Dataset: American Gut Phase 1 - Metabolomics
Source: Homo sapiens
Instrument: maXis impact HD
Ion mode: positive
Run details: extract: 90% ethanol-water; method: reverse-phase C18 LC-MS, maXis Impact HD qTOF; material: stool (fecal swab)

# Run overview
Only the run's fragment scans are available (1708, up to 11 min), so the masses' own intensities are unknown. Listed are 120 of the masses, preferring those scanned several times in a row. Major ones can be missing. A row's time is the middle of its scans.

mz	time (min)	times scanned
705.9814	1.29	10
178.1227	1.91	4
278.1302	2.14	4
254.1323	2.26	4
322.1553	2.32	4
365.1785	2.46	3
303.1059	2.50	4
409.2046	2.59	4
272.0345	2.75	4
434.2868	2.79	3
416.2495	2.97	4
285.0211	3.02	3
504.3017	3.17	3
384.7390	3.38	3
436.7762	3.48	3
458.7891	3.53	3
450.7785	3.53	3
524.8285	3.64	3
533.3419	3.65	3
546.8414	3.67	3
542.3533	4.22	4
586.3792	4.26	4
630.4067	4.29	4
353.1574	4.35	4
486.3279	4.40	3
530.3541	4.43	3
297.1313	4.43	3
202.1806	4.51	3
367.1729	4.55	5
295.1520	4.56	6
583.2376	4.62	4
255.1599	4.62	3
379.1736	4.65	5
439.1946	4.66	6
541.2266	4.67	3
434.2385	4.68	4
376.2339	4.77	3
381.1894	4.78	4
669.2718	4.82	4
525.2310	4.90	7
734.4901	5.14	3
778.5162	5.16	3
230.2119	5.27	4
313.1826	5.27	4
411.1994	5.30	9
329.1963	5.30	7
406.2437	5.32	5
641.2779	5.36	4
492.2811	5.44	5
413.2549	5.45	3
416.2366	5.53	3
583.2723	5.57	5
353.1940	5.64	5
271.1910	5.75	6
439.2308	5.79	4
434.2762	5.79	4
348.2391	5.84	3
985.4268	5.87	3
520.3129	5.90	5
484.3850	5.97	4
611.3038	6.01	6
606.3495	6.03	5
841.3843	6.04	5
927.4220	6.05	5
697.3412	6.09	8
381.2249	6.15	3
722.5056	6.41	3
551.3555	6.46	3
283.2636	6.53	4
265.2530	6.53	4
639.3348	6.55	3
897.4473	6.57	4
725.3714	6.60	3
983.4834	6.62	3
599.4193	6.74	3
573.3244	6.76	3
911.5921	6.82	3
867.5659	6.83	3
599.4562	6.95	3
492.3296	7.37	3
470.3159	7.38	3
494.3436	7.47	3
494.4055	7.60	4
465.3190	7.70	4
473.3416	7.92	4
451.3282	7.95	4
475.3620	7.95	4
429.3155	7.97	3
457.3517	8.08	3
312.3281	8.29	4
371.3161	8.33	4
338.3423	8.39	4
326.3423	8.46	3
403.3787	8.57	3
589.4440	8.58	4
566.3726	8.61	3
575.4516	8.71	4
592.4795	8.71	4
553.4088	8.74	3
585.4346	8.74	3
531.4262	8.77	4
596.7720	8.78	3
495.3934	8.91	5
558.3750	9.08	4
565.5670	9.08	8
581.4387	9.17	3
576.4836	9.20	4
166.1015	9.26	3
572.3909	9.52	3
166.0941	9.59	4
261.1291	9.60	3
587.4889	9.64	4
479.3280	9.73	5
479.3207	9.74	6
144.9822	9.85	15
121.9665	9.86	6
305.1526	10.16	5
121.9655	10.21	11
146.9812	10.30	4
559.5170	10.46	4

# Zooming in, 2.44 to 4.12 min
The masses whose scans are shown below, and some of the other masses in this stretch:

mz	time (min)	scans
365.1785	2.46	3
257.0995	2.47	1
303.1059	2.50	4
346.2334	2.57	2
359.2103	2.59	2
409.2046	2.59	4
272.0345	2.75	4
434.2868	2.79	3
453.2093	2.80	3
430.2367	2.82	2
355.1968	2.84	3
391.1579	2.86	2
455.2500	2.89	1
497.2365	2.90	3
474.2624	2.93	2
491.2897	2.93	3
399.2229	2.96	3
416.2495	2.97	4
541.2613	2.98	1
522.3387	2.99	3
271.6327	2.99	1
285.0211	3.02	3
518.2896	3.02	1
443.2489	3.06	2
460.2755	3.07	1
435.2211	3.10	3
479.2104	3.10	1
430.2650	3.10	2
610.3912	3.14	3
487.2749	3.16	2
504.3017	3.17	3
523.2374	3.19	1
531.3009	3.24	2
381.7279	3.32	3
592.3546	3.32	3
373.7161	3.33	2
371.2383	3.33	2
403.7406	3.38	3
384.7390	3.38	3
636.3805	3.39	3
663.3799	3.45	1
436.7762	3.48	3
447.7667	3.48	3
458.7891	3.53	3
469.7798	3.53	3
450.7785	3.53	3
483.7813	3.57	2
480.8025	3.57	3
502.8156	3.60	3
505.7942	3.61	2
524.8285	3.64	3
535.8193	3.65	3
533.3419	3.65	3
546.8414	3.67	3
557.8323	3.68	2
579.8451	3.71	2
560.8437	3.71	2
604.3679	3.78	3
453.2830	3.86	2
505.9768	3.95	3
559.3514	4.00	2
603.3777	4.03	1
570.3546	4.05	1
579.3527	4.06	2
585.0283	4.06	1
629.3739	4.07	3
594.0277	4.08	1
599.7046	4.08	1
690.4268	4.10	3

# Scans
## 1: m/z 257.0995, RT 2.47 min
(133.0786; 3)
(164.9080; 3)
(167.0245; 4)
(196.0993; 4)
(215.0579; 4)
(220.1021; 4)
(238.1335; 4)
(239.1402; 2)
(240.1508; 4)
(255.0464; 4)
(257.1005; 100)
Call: Tentative composition C10H18NaO6+.

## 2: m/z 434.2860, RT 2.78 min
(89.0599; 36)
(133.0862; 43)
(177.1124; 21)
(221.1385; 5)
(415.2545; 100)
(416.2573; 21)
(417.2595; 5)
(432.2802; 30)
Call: By mass alone: 89.0599 C4H9O2+.

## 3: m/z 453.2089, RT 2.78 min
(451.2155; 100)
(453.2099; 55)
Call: Tentative composition C18H38KO10+. This ion alone may not settle the call. Some main peaks are unassigned, so the spectrum may be mixed.

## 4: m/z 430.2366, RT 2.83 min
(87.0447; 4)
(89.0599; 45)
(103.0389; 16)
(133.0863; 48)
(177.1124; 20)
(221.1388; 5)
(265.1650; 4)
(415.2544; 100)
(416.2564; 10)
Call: By mass alone: 103.0389 C4H7O3+, 89.0599 C4H9O2+.

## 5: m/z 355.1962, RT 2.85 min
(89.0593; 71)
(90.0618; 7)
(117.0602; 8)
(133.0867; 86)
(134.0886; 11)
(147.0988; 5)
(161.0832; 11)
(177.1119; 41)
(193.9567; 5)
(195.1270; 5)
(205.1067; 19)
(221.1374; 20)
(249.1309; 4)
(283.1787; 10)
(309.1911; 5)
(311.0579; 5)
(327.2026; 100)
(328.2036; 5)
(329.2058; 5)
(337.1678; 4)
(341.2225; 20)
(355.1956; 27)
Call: Tentative composition C15H31O9+. This scan alone may not settle the call. Estimated probability 0.66.
Assigned peaks:
  355.1956 C15H31O9+ precursor
  327.2026 C14H31O8+ (loss of CO)
  309.1911 C14H29O7+ (loss of CH2O2)
  221.1374 C10H21O5+ (loss of C5H10O4)
  205.1067 C9H17O5+ (loss of C6H14O4)
  89.0593 C4H9O2+
Structure candidates for C15H30O9 [M+H]+, most likely first:
  O=C(O)CCOCCOCCOCCOCCOCCOCCO, p=0.25
  COC(=O)COCCOCCOCCOCCOCCOCCO, p=0.06
  something else, p=0.69

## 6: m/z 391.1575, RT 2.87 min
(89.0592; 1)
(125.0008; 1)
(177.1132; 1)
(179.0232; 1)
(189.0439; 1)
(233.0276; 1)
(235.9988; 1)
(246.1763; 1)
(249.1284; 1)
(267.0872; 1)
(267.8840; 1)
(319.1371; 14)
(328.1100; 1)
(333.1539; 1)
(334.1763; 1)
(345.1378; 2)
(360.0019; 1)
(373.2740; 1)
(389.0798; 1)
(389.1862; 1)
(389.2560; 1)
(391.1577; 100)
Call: Tentative composition C22H20FN4O2+. This scan alone may not settle the call. Estimated probability 0.60.
Assigned peaks:
  391.1577 C22H20FN4O2+ precursor
  319.1371 C21H18FNO+•
  267.0872 C14H11N4O2+ (loss of C8H9F)

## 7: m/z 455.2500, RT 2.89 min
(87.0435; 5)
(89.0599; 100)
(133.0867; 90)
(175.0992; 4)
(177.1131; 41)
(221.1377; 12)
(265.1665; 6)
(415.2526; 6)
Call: By mass alone: 89.0599 C4H9O2+, 87.0435 C4H7O2+.

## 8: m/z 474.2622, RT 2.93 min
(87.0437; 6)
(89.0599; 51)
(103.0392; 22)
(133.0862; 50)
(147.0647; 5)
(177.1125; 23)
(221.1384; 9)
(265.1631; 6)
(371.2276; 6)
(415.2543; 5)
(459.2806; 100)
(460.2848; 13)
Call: By mass alone: 103.0392 C4H7O3+, 89.0599 C4H9O2+, 87.0437 C4H7O2+.

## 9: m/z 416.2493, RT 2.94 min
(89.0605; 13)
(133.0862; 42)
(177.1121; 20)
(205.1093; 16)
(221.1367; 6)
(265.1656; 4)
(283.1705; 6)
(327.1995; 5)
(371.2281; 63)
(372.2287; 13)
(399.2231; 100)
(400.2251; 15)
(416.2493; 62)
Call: C17H38NO10+; most likely C17H34O10 as [M+NH4]+. No structure assigned. Estimated probability 0.78.
Assigned peaks:
  416.2493 C17H38NO10+ precursor
  399.2231 C17H35O10+ (loss of NH3)
  371.2281 C16H35O9+ (loss of CH3NO)
  327.1995 C14H31O8+ (loss of C3H7NO2)
  265.1656 C12H25O6+ (loss of C5H13NO4)
  221.1367 C10H21O5+ (loss of C7H17NO5)
  205.1093 C12H15NO2+•
  89.0605 C4H9O2+
Structure candidates for C17H34O10 [M+NH4]+, most likely first:
  O=COCCOCCOCCOCCOCCOCCOCCOCCO (in silico), p=0.19
  something else, p=0.81

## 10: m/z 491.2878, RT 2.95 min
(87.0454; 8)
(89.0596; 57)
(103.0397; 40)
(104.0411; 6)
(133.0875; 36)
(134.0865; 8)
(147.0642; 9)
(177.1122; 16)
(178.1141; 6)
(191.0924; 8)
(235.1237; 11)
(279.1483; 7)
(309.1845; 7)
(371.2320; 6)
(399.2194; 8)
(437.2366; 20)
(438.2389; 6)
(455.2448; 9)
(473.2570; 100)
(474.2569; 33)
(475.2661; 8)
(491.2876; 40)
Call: By mass alone: 103.0397 C4H7O3+, 89.0596 C4H9O2+.

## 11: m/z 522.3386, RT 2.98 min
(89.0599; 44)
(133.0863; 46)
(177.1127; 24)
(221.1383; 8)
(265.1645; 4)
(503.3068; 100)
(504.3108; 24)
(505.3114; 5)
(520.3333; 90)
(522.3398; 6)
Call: By mass alone: 89.0599 C4H9O2+.

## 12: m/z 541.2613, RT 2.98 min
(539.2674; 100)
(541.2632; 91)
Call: Tentative composition C22H46KO12+. This ion alone may not settle the call.

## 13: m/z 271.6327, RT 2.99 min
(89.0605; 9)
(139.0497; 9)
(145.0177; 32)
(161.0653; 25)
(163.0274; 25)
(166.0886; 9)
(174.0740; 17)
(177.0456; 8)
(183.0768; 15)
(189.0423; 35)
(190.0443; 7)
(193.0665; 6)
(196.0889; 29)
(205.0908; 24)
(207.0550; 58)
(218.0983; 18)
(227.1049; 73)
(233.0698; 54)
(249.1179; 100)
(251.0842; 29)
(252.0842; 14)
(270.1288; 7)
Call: No confident match or formula.

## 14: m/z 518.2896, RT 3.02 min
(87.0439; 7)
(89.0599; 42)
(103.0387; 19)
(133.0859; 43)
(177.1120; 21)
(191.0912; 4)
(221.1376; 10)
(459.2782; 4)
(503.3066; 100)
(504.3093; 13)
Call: By mass alone: 103.0387 C4H7O3+, 89.0599 C4H9O2+, 87.0439 C4H7O2+.

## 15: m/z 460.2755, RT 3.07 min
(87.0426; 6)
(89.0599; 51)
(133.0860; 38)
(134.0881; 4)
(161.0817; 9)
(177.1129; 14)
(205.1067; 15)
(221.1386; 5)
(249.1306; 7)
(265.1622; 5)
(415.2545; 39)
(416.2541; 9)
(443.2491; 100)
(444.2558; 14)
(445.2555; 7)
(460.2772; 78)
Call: C19H42NO11+; most likely C19H38O11 as [M+NH4]+. No structure assigned. Estimated probability 0.85.
Assigned peaks:
  460.2772 C19H42NO11+ precursor
  443.2491 C19H39O11+ (loss of NH3)
  415.2545 C18H39O10+ (loss of CH3NO)
  221.1386 C10H21O5+
  205.1067 C9H17O5+
  89.0599 C4H9O2+
Structure candidates for C19H38O11 [M+NH4]+, most likely first:
  O=COCCOCCOCCOCCOCCOCCOCCOCCOCCO (in silico), p=0.16
  O=C(O)CCOCCOCCOCCOCCOCCOCCOCCOCCO, p=0.08
  something else, p=0.76

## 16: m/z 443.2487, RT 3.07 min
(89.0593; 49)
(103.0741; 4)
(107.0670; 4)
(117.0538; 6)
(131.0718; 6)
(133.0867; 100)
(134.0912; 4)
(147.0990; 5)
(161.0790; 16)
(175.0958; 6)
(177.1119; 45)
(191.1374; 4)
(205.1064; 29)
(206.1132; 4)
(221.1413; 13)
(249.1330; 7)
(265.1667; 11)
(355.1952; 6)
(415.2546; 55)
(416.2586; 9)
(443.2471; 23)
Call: Appears at about the same time as scan 15, and together they fit one molecule, C19H38O11, as [M+NH4]+ there and [M+H]+ here. The ion is then C19H39O11+.
Assigned peaks:
  443.2471 C19H39O11+ precursor
  415.2546 C18H39O10+ (loss of CO)
  355.1952 C15H31O9+ (loss of C4H8O2)
  249.1330 C11H21O6+ (loss of C8H18O5)
  205.1064 C9H17O5+
  175.0958 C8H15O4+
  117.0538 C5H9O3+
  89.0593 C4H9O2+
Structure candidates for C19H38O11 [M+H]+, most likely first:
  O=C(O)CCOCCOCCOCCOCCOCCOCCOCCOCCO, p=0.27
  COC(=O)COCCOCCOCCOCCOCCOCCOCCOCCO, p=0.07
  something else, p=0.66

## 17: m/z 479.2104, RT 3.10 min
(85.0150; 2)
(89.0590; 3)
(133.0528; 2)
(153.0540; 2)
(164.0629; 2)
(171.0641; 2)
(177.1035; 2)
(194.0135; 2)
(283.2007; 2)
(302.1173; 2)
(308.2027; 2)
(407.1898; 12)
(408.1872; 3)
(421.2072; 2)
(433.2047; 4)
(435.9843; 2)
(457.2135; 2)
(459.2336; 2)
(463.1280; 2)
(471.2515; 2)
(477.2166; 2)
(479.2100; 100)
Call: Mass differences fit CH2O2 to 433.2047. By mass alone: 89.0590 C4H9O2+.

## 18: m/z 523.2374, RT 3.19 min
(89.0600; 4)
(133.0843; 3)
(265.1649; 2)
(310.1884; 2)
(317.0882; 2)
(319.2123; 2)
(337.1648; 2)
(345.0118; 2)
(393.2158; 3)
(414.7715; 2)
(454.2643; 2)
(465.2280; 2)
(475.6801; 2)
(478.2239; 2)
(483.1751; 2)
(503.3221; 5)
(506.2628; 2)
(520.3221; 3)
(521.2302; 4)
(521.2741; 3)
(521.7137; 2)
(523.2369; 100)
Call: By mass alone: 89.0600 C4H9O2+.

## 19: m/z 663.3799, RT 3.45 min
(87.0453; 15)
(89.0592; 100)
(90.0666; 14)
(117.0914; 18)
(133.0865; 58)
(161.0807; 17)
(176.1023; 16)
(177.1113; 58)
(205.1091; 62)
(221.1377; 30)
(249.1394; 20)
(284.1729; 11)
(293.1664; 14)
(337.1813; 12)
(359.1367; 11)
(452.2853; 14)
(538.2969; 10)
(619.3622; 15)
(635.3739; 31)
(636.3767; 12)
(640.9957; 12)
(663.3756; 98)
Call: By mass alone: 117.0914 C6H13O2+, 89.0592 C4H9O2+.

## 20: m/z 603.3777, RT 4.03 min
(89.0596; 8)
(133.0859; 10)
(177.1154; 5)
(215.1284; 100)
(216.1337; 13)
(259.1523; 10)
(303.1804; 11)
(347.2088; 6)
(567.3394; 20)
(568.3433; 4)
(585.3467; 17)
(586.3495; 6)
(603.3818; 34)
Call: By mass alone: 89.0596 C4H9O2+. Ranked ion formulas (unconfirmed): C29H55N4O7S+ 0.11.

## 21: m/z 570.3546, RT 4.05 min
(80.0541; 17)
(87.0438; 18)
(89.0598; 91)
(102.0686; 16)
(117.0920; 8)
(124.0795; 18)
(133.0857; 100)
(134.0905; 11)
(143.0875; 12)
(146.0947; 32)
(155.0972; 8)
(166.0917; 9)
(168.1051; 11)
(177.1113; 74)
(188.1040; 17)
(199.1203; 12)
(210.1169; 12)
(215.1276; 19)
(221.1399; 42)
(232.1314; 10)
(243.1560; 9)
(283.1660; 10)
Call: By mass alone: 89.0598 C4H9O2+, 87.0438 C4H7O2+.

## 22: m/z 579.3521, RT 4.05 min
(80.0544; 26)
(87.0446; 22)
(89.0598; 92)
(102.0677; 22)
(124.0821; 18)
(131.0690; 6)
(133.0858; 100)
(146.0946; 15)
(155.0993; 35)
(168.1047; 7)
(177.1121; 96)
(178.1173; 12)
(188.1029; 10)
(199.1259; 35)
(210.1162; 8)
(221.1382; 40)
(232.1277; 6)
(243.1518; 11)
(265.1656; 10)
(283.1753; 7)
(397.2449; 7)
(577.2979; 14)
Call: Tentative composition C32H51O9+. This scan alone may not settle the call. Estimated probability 0.83.
Assigned peaks:
  397.2449 C18H37O9+ (loss of C14H14)
  283.1753 C12H27O7+
  265.1656 C12H25O6+
  87.0446 C4H7O2+

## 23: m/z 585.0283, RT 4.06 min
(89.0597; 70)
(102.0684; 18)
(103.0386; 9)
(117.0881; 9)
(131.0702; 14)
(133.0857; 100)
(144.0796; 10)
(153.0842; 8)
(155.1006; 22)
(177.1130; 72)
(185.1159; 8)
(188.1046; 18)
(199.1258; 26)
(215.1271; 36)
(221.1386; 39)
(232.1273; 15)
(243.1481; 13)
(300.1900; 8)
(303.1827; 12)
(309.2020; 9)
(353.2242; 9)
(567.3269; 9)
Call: By mass alone: 131.0702 C6H11O3+, 103.0386 C4H7O3+, 89.0597 C4H9O2+.

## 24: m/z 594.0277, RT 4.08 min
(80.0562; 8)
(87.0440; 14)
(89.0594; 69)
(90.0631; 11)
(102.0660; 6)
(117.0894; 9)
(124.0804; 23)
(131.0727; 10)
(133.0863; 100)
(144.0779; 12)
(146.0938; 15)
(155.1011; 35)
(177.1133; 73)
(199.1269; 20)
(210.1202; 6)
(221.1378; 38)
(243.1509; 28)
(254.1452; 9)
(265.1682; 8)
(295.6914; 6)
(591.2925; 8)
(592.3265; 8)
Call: By mass alone: 89.0594 C4H9O2+, 87.0440 C4H7O2+.

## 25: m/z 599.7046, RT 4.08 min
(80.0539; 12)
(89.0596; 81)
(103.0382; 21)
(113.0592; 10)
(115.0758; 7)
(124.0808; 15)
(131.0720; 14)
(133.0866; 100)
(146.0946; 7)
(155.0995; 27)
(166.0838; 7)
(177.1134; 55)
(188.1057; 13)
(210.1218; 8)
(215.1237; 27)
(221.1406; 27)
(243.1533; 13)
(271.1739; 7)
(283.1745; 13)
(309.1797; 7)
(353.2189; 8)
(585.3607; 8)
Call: By mass alone: 115.0758 C6H11O2+, 103.0382 C4H7O3+, 89.0596 C4H9O2+.

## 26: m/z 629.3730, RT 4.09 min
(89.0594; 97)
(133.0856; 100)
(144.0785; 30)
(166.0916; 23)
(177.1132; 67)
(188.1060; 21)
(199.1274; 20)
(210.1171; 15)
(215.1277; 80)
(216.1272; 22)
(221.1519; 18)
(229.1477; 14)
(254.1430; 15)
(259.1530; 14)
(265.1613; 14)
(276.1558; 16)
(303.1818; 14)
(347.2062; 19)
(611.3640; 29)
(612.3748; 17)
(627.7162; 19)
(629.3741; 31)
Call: C29H57O14+; most likely C29H56O14 as [M+H]+. No structure assigned. This scan alone may not settle the call. Estimated probability 0.75.
Assigned peaks:
  629.3741 C29H57O14+ precursor
  611.3640 C29H55O13+ (loss of H2O)
  347.2062 C17H31O7+
  259.1530 C13H23O5+
  221.1519 C14H21O2+
  215.1277 C11H19O4+
  89.0594 C4H9O2+
Structure candidates for C29H56O14 [M+H]+, most likely first:
  C#CCOCCOCCOCCOCCOCCOCCOCCOCCOCCOCCOCCOCCOCCO, p=0.28
  something else, p=0.72

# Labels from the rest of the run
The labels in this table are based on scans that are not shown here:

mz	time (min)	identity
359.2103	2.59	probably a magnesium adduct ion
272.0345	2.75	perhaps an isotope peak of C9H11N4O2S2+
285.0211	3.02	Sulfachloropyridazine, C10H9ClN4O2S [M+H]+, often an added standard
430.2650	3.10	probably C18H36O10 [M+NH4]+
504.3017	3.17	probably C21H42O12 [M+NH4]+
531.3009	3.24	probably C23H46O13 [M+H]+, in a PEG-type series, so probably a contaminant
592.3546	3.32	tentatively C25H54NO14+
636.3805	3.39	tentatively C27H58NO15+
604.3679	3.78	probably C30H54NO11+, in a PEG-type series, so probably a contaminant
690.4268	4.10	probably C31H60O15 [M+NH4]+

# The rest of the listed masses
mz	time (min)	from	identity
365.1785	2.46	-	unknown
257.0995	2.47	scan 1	tentatively C10H18NaO6+
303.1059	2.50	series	likely a PEG-type polymer or detergent, one of a series with steps of C2H4O
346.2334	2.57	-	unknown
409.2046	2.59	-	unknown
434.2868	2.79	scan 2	unknown
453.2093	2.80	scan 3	tentatively C18H38KO10+ (the spectrum may be mixed), in a PEG-type series, so probably a contaminant
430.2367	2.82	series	likely a PEG-type polymer or detergent, one of a series with steps of C2H4O
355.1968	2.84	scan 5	tentatively C15H31O9+, in a PEG-type series, so probably a contaminant
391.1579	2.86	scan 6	tentatively C22H20FN4O2+
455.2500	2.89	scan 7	unknown
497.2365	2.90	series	likely a PEG-type polymer or detergent, one of a series with steps of C2H4O
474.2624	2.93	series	likely a PEG-type polymer or detergent, one of a series with steps of C2H4O
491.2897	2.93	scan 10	unknown
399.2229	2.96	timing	probably [M+H]+ of the molecule that gives 416.2495 (C17H34O10)
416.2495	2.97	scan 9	probably C17H34O10 [M+NH4]+
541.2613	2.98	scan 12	tentatively C22H46KO12+, in a PEG-type series, so probably a contaminant
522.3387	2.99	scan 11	unknown
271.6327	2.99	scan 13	unknown
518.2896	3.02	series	likely a PEG-type polymer or detergent, one of a series with steps of C2H4O
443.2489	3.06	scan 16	probably C19H38O11 [M+H]+, in a PEG-type series, so probably a contaminant
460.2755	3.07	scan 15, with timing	probably [M+NH4]+ of the molecule that gives 443.2489 (C19H38O11), in a PEG-type series, so probably a contaminant
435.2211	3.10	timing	probably [M+Na]+ of the molecule that gives 430.2650 (C18H36O10)
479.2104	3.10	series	likely a PEG-type polymer or detergent, one of a series with steps of C2H4O
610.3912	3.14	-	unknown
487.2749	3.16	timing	probably [M+H]+ of the molecule that gives 504.3017 (C21H42O12)
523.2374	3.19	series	likely a PEG-type polymer or detergent, one of a series with steps of C2H4O
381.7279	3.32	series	likely a PEG-type polymer or detergent, one of a series with steps of C2H4O
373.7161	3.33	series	likely a PEG-type polymer or detergent, one of a series with steps of C2H4O
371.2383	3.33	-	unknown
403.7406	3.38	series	likely a PEG-type polymer or detergent, one of a series with steps of C2H4O
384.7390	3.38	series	likely a PEG-type polymer or detergent, one of a series with steps of C2H4O
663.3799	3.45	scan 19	unknown
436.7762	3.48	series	likely a PEG-type polymer or detergent, one of a series with steps of C2H4O
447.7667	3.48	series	likely a PEG-type polymer or detergent, one of a series with steps of C2H4O
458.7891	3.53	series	likely a PEG-type polymer or detergent, one of a series with steps of C2H4O
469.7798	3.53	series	likely a PEG-type polymer or detergent, one of a series with steps of C2H4O
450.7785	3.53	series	likely a PEG-type polymer or detergent, one of a series with steps of C2H4O
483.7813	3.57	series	likely a PEG-type polymer or detergent, one of a series with steps of C2H4O
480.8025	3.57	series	likely a PEG-type polymer or detergent, one of a series with steps of C2H4O
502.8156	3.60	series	likely a PEG-type polymer or detergent, one of a series with steps of C2H4O
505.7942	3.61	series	likely a PEG-type polymer or detergent, one of a series with steps of C2H4O
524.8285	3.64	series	likely a PEG-type polymer or detergent, one of a series with steps of C2H4O
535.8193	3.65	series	likely a PEG-type polymer or detergent, one of a series with steps of C2H4O
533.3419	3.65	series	likely a PEG-type polymer or detergent, one of a series with steps of C2H4O
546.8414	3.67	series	likely a PEG-type polymer or detergent, one of a series with steps of C2H4O
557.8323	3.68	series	likely a PEG-type polymer or detergent, one of a series with steps of C2H4O
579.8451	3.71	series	likely a PEG-type polymer or detergent, one of a series with steps of C2H4O
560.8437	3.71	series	likely a PEG-type polymer or detergent, one of a series with steps of C2H4O
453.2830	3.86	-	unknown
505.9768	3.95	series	likely a PEG-type polymer or detergent, one of a series with steps of C2H4O
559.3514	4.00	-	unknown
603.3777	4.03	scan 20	unknown
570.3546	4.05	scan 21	unknown
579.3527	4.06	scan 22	tentatively C32H51O9+, in a PEG-type series, so probably a contaminant
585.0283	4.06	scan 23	unknown
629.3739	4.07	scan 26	probably C29H56O14 [M+H]+, in a PEG-type series, so probably a contaminant
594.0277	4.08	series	likely a PEG-type polymer or detergent, one of a series with steps of C2H4O
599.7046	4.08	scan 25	unknown

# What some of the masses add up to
- At 2.97 min, 2 masses probably come from one molecule, C17H34O10: 416.2495 [M+NH4]+ and 399.2229 [M+H]+.
- At 3.06 min, 2 masses probably come from one molecule, C19H38O11, in a PEG-type series, so probably a contaminant: 443.2489 [M+H]+ and 460.2755 [M+NH4]+.
- At 3.10 min, 2 masses probably come from one molecule, C18H36O10: 430.2650 [M+NH4]+ and 435.2211 [M+Na]+.
- At 3.17 min, 2 masses probably come from one molecule, C21H42O12: 504.3017 [M+NH4]+ and 487.2749 [M+H]+.